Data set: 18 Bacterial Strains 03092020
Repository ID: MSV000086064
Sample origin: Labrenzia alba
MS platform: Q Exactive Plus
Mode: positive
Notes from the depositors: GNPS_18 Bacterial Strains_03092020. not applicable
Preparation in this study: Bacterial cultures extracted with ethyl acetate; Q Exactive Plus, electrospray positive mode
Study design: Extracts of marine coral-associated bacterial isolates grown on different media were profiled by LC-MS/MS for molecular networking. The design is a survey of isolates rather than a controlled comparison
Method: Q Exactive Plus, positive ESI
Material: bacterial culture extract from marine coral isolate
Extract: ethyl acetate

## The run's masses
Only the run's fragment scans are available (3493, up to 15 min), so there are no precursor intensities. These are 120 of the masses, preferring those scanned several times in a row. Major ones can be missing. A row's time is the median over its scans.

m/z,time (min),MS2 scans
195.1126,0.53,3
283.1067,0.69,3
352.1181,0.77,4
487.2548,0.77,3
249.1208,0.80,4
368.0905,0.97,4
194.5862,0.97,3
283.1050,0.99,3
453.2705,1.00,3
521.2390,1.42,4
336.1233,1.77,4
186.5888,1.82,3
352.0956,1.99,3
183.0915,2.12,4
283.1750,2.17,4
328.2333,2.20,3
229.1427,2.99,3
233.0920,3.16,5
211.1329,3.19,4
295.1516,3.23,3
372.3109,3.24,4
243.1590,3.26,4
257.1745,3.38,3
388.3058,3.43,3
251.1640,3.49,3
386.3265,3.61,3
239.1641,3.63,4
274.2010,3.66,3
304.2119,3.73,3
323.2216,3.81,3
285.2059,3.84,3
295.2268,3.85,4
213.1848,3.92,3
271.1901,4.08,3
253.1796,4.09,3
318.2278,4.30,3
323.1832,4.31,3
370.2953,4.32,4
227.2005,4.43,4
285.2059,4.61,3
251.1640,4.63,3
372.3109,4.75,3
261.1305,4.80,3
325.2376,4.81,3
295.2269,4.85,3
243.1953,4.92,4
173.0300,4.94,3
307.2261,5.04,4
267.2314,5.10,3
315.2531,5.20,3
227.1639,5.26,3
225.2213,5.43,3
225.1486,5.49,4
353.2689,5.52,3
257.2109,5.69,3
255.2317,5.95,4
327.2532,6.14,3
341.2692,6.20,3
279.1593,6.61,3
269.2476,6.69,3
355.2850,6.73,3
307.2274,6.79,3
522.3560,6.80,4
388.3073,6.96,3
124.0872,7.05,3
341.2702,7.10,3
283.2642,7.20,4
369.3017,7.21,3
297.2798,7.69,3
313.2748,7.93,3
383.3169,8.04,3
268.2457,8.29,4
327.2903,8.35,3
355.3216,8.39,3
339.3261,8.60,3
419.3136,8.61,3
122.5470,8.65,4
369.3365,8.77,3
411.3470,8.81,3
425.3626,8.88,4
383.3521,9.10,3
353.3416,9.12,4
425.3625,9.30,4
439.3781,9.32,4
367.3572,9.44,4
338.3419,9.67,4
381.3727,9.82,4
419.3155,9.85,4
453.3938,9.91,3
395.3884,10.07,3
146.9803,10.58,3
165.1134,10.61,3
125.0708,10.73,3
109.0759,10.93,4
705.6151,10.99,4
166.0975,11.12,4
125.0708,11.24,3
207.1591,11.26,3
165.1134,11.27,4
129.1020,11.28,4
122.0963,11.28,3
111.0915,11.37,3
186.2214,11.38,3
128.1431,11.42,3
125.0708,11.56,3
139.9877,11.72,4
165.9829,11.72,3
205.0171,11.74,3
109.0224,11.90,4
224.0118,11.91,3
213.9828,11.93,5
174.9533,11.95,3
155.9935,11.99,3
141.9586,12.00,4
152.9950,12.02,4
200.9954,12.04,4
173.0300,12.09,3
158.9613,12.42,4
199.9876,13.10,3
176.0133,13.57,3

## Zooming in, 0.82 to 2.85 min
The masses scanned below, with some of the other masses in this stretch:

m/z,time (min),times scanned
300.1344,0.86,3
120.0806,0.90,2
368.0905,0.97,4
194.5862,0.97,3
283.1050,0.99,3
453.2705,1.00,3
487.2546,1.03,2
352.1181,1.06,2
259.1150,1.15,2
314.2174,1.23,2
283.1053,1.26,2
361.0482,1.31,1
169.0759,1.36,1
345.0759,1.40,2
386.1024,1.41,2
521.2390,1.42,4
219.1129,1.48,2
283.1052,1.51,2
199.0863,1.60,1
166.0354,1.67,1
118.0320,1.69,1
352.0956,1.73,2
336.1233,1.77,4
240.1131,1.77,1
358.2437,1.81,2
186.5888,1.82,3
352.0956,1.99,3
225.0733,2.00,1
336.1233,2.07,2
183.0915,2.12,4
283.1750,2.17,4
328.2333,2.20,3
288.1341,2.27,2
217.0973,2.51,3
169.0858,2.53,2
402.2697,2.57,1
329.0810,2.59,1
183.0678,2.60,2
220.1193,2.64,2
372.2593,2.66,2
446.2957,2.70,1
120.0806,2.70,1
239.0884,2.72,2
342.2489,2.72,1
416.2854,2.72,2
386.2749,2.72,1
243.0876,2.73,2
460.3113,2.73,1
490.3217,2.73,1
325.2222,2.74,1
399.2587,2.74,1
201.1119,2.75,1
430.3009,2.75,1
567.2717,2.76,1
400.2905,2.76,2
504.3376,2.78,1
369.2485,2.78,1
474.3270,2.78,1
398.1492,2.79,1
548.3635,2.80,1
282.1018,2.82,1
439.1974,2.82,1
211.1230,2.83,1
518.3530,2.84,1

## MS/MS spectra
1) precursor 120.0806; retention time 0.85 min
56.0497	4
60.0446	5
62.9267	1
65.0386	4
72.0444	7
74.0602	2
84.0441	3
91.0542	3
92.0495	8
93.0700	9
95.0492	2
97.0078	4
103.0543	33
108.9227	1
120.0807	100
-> The ion is C8H10N+.
Peaks: 56.0497 = C3H6N+ (C5H4 lost); 65.0386 = C5H5+ (C3H5N lost); 91.0542 = C7H7+ (CH3N lost); 92.0495 = C6H6N+ (C2H4 lost); 93.0700 = C7H9+ (HCN lost); 103.0543 = C8H7+ (NH3 lost); 120.0807 = precursor

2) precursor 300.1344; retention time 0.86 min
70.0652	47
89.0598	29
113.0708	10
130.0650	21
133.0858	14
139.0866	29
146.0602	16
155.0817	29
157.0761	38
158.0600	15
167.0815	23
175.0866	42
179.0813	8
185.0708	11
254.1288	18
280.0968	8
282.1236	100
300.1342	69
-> [M+H]+ of C16H17N3O3; a weak lead is O=C1C2CC3(O)c4ccccc4NC3N2C(=O)C2CCCN12 or something close to it. Likely class: Indoles and derivatives.
Peaks: 70.0652 = C4H8N+; 113.0708 = C5H9N2O+; 130.0650 = C9H8N+; 139.0866 = C7H11N2O+; 146.0602 = C9H8NO+; 155.0817 = C7H11N2O2+; 157.0761 = C10H9N2+; 158.0600 = C10H8NO+; 167.0815 = C8H11N2O2+; 175.0866 = C10H11N2O+; 179.0813 = C9H11N2O2+; 185.0708 = C11H9N2O+; 254.1288 = C15H16N3O+ (CH2O2 lost); 282.1236 = C16H16N3O2+ (H2O lost); 300.1342 = precursor

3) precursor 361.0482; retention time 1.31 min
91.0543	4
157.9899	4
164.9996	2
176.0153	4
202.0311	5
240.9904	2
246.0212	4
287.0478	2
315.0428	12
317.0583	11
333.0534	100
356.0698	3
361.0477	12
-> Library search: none. Formula: undetermined. Precursor loses CO to 333.0534, CO2 to 317.0583, CH2O2 to 315.0428.

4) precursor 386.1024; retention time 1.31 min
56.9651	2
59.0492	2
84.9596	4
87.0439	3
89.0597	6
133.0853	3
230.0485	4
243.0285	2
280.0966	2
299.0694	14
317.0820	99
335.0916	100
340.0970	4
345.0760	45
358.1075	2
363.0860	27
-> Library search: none. Candidate ion formulas, none certain: C23H16NO5+, score 0.79. Under C23H16NO5+: peaks explained: 345.0760 C21H13O5+, 340.0970 C22H14NO3+, 317.0820 C20H13O4+, 299.0694 C20H11O3+.

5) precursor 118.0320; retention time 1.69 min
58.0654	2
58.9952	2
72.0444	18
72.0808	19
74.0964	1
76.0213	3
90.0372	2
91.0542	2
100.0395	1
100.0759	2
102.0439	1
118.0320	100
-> The ion is C4H8NOS+. May be an in-source fragment.
Peaks: 58.0654 = C3H8N+ (COS lost); 58.9952 = C2H3S+ (C2H5NO lost); 72.0444 = C3H6NO+ (CH2S lost); 76.0213 = C2H6NS+ (C2H2O lost); 90.0372 = C3H8NS+ (CO lost); 118.0320 = precursor

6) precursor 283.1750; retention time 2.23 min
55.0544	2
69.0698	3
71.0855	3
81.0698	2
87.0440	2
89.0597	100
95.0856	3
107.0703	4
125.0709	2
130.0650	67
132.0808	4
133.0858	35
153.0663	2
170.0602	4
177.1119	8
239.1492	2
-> Tentatively Hexaethylene glycol, OCCOCCOCCOCCOCCOCCO (C12H26O7, [M+H]+).
Possible structures for C12H26O7 [M+H]+ (probability): Hexaethylene glycol, OCCOCCOCCOCCOCCOCCO 0.56; not listed 0.44
Peaks: 89.0597 = C4H9O2+; 133.0858 = C6H13O3+; 177.1119 = C8H17O4+

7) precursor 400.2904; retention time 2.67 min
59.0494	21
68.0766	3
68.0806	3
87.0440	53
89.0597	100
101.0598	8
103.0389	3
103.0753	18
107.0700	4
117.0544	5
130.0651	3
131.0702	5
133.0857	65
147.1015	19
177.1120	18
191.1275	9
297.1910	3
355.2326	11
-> Tentative composition C18H42NO8+.
Peaks: 59.0494 = C3H7O+; 87.0440 = C4H7O2+; 89.0597 = C4H9O2+; 101.0598 = C5H9O2+; 103.0753 = C5H11O2+; 117.0544 = C5H9O3+; 131.0702 = C6H11O3+; 133.0857 = C6H13O3+; 147.1015 = C7H15O3+; 177.1120 = C8H17O4+; 191.1275 = C9H19O4+; 355.2326 = C16H35O8+ (C2H7N lost)

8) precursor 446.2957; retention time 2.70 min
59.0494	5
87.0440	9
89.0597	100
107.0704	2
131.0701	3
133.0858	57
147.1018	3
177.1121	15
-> Ion C19H44NO10+, likely [M+NH4]+ of C19H40O10; structure open. Likely class: Organooxygen compounds.
Possible structures for C19H40O10 [M+NH4]+ (probability): CC(O)COCCOCCOCCOCCOCCOCCOCCOCCO 0.27; CC(CO)OCCOCCOCCOCCOCCOCCOCCOCCO (in silico) 0.09; nonaethylene glycol monomethyl ether, COCCOCCOCCOCCOCCOCCOCCOCCOCCO 0.07; OCCCOCCOCCOCCOCCOCCOCCOCCOCCO (in silico) 0.04; not listed 0.53
Peaks: 59.0494 = C3H7O+; 87.0440 = C4H7O2+; 89.0597 = C4H9O2+; 133.0858 = C6H13O3+; 177.1121 = C8H17O4+

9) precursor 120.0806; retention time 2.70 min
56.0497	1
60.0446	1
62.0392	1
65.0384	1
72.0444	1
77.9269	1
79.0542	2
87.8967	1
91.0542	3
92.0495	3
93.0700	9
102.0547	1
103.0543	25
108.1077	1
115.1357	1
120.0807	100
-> The ion is C8H10N+.
Peaks: 79.0542 = C6H7+ (C2H3N lost); 91.0542 = C7H7+ (CH3N lost); 92.0495 = C6H6N+ (C2H4 lost); 93.0700 = C7H9+ (HCN lost); 103.0543 = C8H7+ (NH3 lost); 120.0807 = precursor

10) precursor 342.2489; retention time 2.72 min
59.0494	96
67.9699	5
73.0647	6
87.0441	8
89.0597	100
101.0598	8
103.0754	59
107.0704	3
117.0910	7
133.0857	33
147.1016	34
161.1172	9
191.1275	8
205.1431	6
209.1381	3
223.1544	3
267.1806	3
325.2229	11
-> Ion C15H36NO7+, likely [M+NH4]+ of C15H32O7; structure open. Likely class: Organooxygen compounds.
Possible structures for C15H32O7 [M+NH4]+ (probability): CCOCCOCCOCCOCCOCCOCCOC 0.11; COCCOCCCOCCOCCOCCOCCOC (in silico) 0.08; OCCCOCCCOCCCOCCOCCOCCO (in silico) 0.03; not listed 0.78
Peaks: 59.0494 = C3H7O+; 73.0647 = C4H9O+; 87.0441 = C4H7O2+; 89.0597 = C4H9O2+; 101.0598 = C5H9O2+; 103.0754 = C5H11O2+; 117.0910 = C6H13O2+; 133.0857 = C6H13O3+; 147.1016 = C7H15O3+; 161.1172 = C8H17O3+; 325.2229 = C15H33O7+ (NH3 lost)

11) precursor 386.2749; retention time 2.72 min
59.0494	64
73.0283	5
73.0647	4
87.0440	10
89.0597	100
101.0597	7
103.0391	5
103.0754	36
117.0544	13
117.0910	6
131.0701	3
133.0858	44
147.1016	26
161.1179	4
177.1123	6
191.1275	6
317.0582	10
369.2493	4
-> Ion C17H40NO8+, likely [M+NH4]+ of C17H36O8; structure open.
Peaks: 59.0494 = C3H7O+; 73.0283 = C3H5O2+; 73.0647 = C4H9O+; 87.0440 = C4H7O2+; 89.0597 = C4H9O2+; 101.0597 = C5H9O2+; 103.0391 = C4H7O3+; 103.0754 = C5H11O2+; 117.0544 = C5H9O3+; 117.0910 = C6H13O2+; 133.0858 = C6H13O3+; 147.1016 = C7H15O3+; 161.1179 = C8H17O3+; 177.1123 = C8H17O4+; 191.1275 = C9H19O4+

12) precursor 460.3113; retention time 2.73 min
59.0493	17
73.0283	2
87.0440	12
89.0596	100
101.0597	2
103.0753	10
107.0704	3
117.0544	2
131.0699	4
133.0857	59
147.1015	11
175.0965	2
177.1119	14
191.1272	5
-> Ion C20H46NO10+, likely [M+NH4]+ of C20H42O10; structure open. Likely class: Organooxygen compounds.
Possible structures for C20H42O10 [M+NH4]+ (probability): CC(O)COC(C)COCCOCCOCCOCCOCCOCCOCCO (in silico) 0.09; CC(CO)OCC(C)OCCOCCOCCOCCOCCOCCOCCO (in silico) 0.06; not listed 0.85
Peaks: 59.0493 = C3H7O+; 87.0440 = C4H7O2+; 89.0596 = C4H9O2+; 103.0753 = C5H11O2+; 133.0857 = C6H13O3+; 147.1015 = C7H15O3+; 177.1119 = C8H17O4+; 191.1272 = C9H19O4+

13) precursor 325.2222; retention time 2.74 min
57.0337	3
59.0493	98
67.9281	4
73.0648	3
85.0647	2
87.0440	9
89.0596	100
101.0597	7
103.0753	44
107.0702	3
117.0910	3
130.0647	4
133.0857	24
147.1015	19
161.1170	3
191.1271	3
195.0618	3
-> Comes out with scan 10, and the two masses fit one molecule, C15H32O7, as [M+NH4]+ there and [M+H]+ here. That would make the ion C15H33O7+.
Possible structures for C15H32O7 [M+H]+ (probability): OCCCOCCCOCCCOCCOCCOCCO (in silico) 0.06; CCOCCOCCOCCOCCOCCOCCOC 0.05; COCCOCCCOCCOCCOCCOCCOC (in silico) 0.03; not listed 0.86
Peaks: 59.0493 = C3H7O+; 87.0440 = C4H7O2+; 89.0596 = C4H9O2+; 101.0597 = C5H9O2+; 103.0753 = C5H11O2+; 133.0857 = C6H13O3+; 147.1015 = C7H15O3+

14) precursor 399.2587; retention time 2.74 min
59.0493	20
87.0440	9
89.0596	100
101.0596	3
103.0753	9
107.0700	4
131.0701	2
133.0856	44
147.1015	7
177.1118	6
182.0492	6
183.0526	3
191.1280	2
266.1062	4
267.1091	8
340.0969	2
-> Ion C18H39O9+, likely [M+H]+ of C18H38O9; structure open. Likely class: Organooxygen compounds.
Peaks: 59.0493 = C3H7O+; 87.0440 = C4H7O2+; 89.0596 = C4H9O2+; 103.0753 = C5H11O2+; 133.0856 = C6H13O3+; 147.1015 = C7H15O3+; 177.1118 = C8H17O4+

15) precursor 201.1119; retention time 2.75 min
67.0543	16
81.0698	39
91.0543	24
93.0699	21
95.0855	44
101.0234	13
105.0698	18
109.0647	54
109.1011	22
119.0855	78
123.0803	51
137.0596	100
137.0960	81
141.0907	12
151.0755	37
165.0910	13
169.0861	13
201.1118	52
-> The ion is C10H17O4+.
Peaks: 67.0543 = C5H7+; 81.0698 = C6H9+; 91.0543 = C7H7+; 93.0699 = C7H9+; 95.0855 = C7H11+; 101.0234 = C4H5O3+; 105.0698 = C8H9+; 109.0647 = C7H9O+ (C3H8O3 lost); 109.1011 = C8H13+ (C2H4O4 lost); 119.0855 = C9H11+; 123.0803 = C8H11O+ (C2H6O3 lost); 137.0596 = C8H9O2+; 137.0960 = C9H13O+ (CH2O2 + H2O lost); 141.0907 = C8H13O2+ (C2H4O2 lost); 151.0755 = C9H11O2+; 165.0910 = C10H13O2+ (2 H2O lost); 169.0861 = C9H13O3+ (CH4O lost); 201.1118 = precursor

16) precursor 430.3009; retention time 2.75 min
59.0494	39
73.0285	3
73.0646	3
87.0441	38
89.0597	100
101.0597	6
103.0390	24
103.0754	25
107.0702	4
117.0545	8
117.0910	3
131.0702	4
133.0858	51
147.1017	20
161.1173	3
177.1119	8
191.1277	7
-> Ion C19H44NO9+, likely [M+NH4]+ of C19H40O9; structure open.
Peaks: 59.0494 = C3H7O+; 87.0441 = C4H7O2+; 89.0597 = C4H9O2+; 101.0597 = C5H9O2+; 103.0390 = C4H7O3+; 103.0754 = C5H11O2+; 117.0545 = C5H9O3+; 133.0858 = C6H13O3+; 147.1017 = C7H15O3+; 177.1119 = C8H17O4+; 191.1277 = C9H19O4+

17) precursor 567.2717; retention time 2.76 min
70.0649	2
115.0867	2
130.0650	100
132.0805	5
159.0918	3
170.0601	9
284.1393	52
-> The ion is C32H35N6O4+. Likely class: Carboxylic acids and derivatives.
Peaks: 130.0650 = C9H8N+; 132.0805 = C9H10N+; 170.0601 = C11H8NO+; 284.1393 = C16H18N3O2+

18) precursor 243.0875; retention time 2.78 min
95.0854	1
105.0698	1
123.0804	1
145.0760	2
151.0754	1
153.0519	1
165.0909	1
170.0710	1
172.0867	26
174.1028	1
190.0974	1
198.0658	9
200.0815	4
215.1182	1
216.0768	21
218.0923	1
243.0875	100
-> [M+H]+ of lumichrome (C12H10N4O2); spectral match. Cc1cc2nc3nc(O)nc(O)c3nc2cc1C.
Peaks: 145.0760 = C9H9N2+ (C3H2N2O2 lost); 170.0710 = C10H8N3+ (C2H3NO2 lost); 172.0867 = C10H10N3+ (C2HNO2 lost); 198.0658 = C11H8N3O+ (CH3NO lost); 200.0815 = C11H10N3O+ (HNCO lost); 216.0768 = C11H10N3O2+ (HCN lost); 243.0875 = precursor

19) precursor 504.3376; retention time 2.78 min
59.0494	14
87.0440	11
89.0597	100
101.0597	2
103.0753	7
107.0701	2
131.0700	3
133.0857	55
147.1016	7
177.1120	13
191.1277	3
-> Ion C22H50NO11+, likely [M+NH4]+ of C22H46O11; structure open.
Possible structures for C22H46O11 [M+NH4]+ (probability): CC(O)COC(C)COCCOCCOCCOCCOCCOCCOCCOCCO (in silico) 0.08; COCCOCCOCCOCCOCCOCCOCCOCCOCCOCCOC 0.08; COCCOCCOCCOCCOCCOCCOCCOCCOCCOCCCO 0.03; not listed 0.81
Peaks: 59.0494 = C3H7O+; 87.0440 = C4H7O2+; 89.0597 = C4H9O2+; 103.0753 = C5H11O2+; 133.0857 = C6H13O3+; 147.1016 = C7H15O3+; 177.1120 = C8H17O4+

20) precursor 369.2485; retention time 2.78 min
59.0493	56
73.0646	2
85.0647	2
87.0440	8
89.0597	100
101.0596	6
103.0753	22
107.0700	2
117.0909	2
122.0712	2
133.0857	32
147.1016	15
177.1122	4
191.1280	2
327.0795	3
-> Appears at about the same time as scan 11, and together they fit one molecule, C17H36O8, as [M+NH4]+ there and [M+H]+ here. That would make the ion C17H37O8+.
Peaks: 59.0493 = C3H7O+; 87.0440 = C4H7O2+; 89.0597 = C4H9O2+; 101.0596 = C5H9O2+; 103.0753 = C5H11O2+; 133.0857 = C6H13O3+; 147.1016 = C7H15O3+

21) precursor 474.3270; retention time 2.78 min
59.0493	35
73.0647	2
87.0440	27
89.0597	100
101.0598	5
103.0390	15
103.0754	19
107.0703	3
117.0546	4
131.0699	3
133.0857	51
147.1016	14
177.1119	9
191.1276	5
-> Ion C21H48NO10+, likely [M+NH4]+ of C21H44O10; structure open. Likely class: Organooxygen compounds.
Possible structures for C21H44O10 [M+NH4]+ (probability): CCOCCOCCOCCOCCOCCOCCOCCOCCOCCOC 0.12; not listed 0.88
Peaks: 59.0493 = C3H7O+; 87.0440 = C4H7O2+; 89.0597 = C4H9O2+; 101.0598 = C5H9O2+; 103.0390 = C4H7O3+; 103.0754 = C5H11O2+; 117.0546 = C5H9O3+; 133.0857 = C6H13O3+; 147.1016 = C7H15O3+; 177.1119 = C8H17O4+; 191.1276 = C9H19O4+

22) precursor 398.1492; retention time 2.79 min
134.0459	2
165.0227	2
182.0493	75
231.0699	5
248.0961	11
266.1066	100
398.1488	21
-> Likely 2-Methylthioribosyl-trans-zeatin, CSc1nc(NCC=C(C)CO)c2ncn(C3OC(CO)C(O)C3O)c2n1 (C16H23N5O5S, [M+H]+).
Possible structures for C16H23N5O5S [M+H]+ (probability): 2-Methylthioribosyl-trans-zeatin, CSc1nc(NCC=C(C)CO)c2ncn(C3OC(CO)C(O)C3O)c2n1 0.71; not listed 0.29
Peaks: 182.0493 = C6H8N5S+; 231.0699 = C11H11N4S+; 266.1066 = C11H16N5OS+ from *n1cnc2c(NCC=C(C)CO)nc(SC)nc21; 398.1488 = precursor

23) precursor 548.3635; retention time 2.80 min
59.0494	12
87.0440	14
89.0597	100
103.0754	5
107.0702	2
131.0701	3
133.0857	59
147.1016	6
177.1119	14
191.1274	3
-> Ion C24H54NO12+, likely [M+NH4]+ of C24H50O12; structure open.
Possible structures for C24H50O12 [M+NH4]+ (probability): CCOCCOCCOCCOCCOCCOCCOCCOCCOCCOCCOCCO (in silico) 0.13; not listed 0.87
Peaks: 59.0494 = C3H7O+; 87.0440 = C4H7O2+; 89.0597 = C4H9O2+; 103.0754 = C5H11O2+; 133.0857 = C6H13O3+; 147.1016 = C7H15O3+; 177.1119 = C8H17O4+

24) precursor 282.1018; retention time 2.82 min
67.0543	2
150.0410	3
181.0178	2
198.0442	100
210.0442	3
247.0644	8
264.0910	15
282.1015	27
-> Ion C11H16N5O2S+, likely [M+H]+ of C11H15N5O2S; structure open. Likely class: Imidazopyrimidines.
Possible structures for C11H15N5O2S [M+H]+ (probability): CSc1nc(NCC=C(C)CO)c2[nH]c(=O)[nH]c2n1 (in silico) 0.10; not listed 0.90
Peaks: 198.0442 = C6H8N5OS+ (C5H8O lost); 247.0644 = C11H11N4OS+ (H2O + NH3 lost); 264.0910 = C11H14N5OS+ (H2O lost); 282.1015 = precursor

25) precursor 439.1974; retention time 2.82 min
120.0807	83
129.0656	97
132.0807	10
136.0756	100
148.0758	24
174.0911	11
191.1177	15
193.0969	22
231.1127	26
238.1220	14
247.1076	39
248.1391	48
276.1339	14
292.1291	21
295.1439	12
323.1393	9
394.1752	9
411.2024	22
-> Ion C23H27N4O5+, likely [M+H]+ of C23H26N4O5; structure open. Likely class: Carboxylic acids and derivatives.
Peaks: 120.0807 = C8H10N+; 129.0656 = C5H9N2O2+; 132.0807 = C9H10N+; 136.0756 = C8H10NO+; 148.0758 = C9H10NO+; 174.0911 = C11H12NO+; 191.1177 = C11H15N2O+; 193.0969 = C10H13N2O2+; 231.1127 = C13H15N2O2+; 238.1220 = C16H16NO+; 247.1076 = C13H15N2O3+; 248.1391 = C13H18N3O2+; 276.1339 = C14H18N3O3+; 292.1291 = C14H18N3O4+; 295.1439 = C18H19N2O2+; 323.1393 = C19H19N2O3+; 394.1752 = C22H24N3O4+ (CH3NO lost); 411.2024 = C22H27N4O4+ (CO lost)

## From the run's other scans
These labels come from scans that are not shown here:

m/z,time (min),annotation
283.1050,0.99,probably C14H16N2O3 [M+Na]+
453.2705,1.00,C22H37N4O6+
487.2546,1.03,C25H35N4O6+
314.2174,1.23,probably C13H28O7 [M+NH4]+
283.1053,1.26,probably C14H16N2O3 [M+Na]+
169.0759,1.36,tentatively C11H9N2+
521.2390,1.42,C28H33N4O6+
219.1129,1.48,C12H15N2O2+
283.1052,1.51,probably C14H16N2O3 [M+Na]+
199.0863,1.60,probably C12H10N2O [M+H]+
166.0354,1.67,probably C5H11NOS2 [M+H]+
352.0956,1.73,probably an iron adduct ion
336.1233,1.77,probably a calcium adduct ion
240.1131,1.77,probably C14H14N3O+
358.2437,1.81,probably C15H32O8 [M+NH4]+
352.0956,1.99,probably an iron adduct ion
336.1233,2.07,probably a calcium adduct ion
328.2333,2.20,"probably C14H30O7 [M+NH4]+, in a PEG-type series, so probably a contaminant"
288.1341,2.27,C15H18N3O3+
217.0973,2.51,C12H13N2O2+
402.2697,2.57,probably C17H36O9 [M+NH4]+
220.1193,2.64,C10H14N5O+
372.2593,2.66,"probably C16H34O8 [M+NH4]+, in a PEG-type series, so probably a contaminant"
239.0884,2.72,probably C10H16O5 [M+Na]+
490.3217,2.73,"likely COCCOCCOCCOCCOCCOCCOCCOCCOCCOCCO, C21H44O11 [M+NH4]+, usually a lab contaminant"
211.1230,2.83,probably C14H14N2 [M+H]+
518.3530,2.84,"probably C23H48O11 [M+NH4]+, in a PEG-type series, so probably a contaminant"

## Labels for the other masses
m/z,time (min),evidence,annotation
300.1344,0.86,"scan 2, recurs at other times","tentatively O=C1C2CC3(O)c4ccccc4NC3N2C(=O)C2CCCN12 or an isomer, C16H17N3O3 [M+H]+ (perhaps background, or a peak's tail)"
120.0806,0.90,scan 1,C8H10N+
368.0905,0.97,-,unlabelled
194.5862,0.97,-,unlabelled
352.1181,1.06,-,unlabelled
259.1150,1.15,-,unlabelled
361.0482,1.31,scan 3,unlabelled
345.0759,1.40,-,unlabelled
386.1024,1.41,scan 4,unlabelled
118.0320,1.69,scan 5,C4H8NOS+
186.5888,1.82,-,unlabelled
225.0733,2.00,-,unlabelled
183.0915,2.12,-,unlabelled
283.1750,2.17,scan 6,"tentatively Hexaethylene glycol, C12H26O7 [M+H]+, usually a lab contaminant"
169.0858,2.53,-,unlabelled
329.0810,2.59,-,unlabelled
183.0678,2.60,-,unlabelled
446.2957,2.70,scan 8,probably C19H40O10 [M+NH4]+
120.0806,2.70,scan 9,C8H10N+
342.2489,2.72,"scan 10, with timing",probably [M+NH4]+ of the molecule that gives 325.2222 (C15H32O7)
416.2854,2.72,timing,probably [M+NH4]+ of the molecule that gives 399.2587 (C18H38O9)
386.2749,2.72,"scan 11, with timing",probably [M+NH4]+ of the molecule that gives 369.2485 (C17H36O8)
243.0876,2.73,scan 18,"putatively lumichrome, C12H10N4O2 [M+H]+"
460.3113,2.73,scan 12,"probably C20H42O10 [M+NH4]+, in a PEG-type series, so probably a contaminant"
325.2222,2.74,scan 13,probably C15H32O7 [M+H]+
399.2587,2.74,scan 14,probably C18H38O9 [M+H]+
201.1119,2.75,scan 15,C10H17O4+
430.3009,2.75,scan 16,"probably C19H40O9 [M+NH4]+, in a PEG-type series, so probably a contaminant"
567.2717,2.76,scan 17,C32H35N6O4+
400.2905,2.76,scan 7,"tentatively C18H42NO8+, in a PEG-type series, so probably a contaminant"
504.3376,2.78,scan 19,"probably C22H46O11 [M+NH4]+, in a PEG-type series, so probably a contaminant"
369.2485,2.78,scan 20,probably C17H36O8 [M+H]+
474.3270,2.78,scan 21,"probably C21H44O10 [M+NH4]+, in a PEG-type series, so probably a contaminant"
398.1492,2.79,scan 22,"likely 2-Methylthioribosyl-trans-zeatin, C16H23N5O5S [M+H]+"
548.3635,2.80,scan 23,"probably C24H50O12 [M+NH4]+, in a PEG-type series, so probably a contaminant"
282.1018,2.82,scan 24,probably C11H15N5O2S [M+H]+
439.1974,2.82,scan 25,probably C23H26N4O5 [M+H]+

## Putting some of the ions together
- At 2.74 min, 2 masses probably come from one molecule, C15H32O7: 325.2222 [M+H]+ and 342.2489 [M+NH4]+.
- At 2.74 min, 2 masses probably come from one molecule, C18H38O9: 399.2587 [M+H]+ and 416.2854 [M+NH4]+.
- At 2.78 min, 2 masses probably come from one molecule, C17H36O8: 369.2485 [M+H]+ and 386.2749 [M+NH4]+.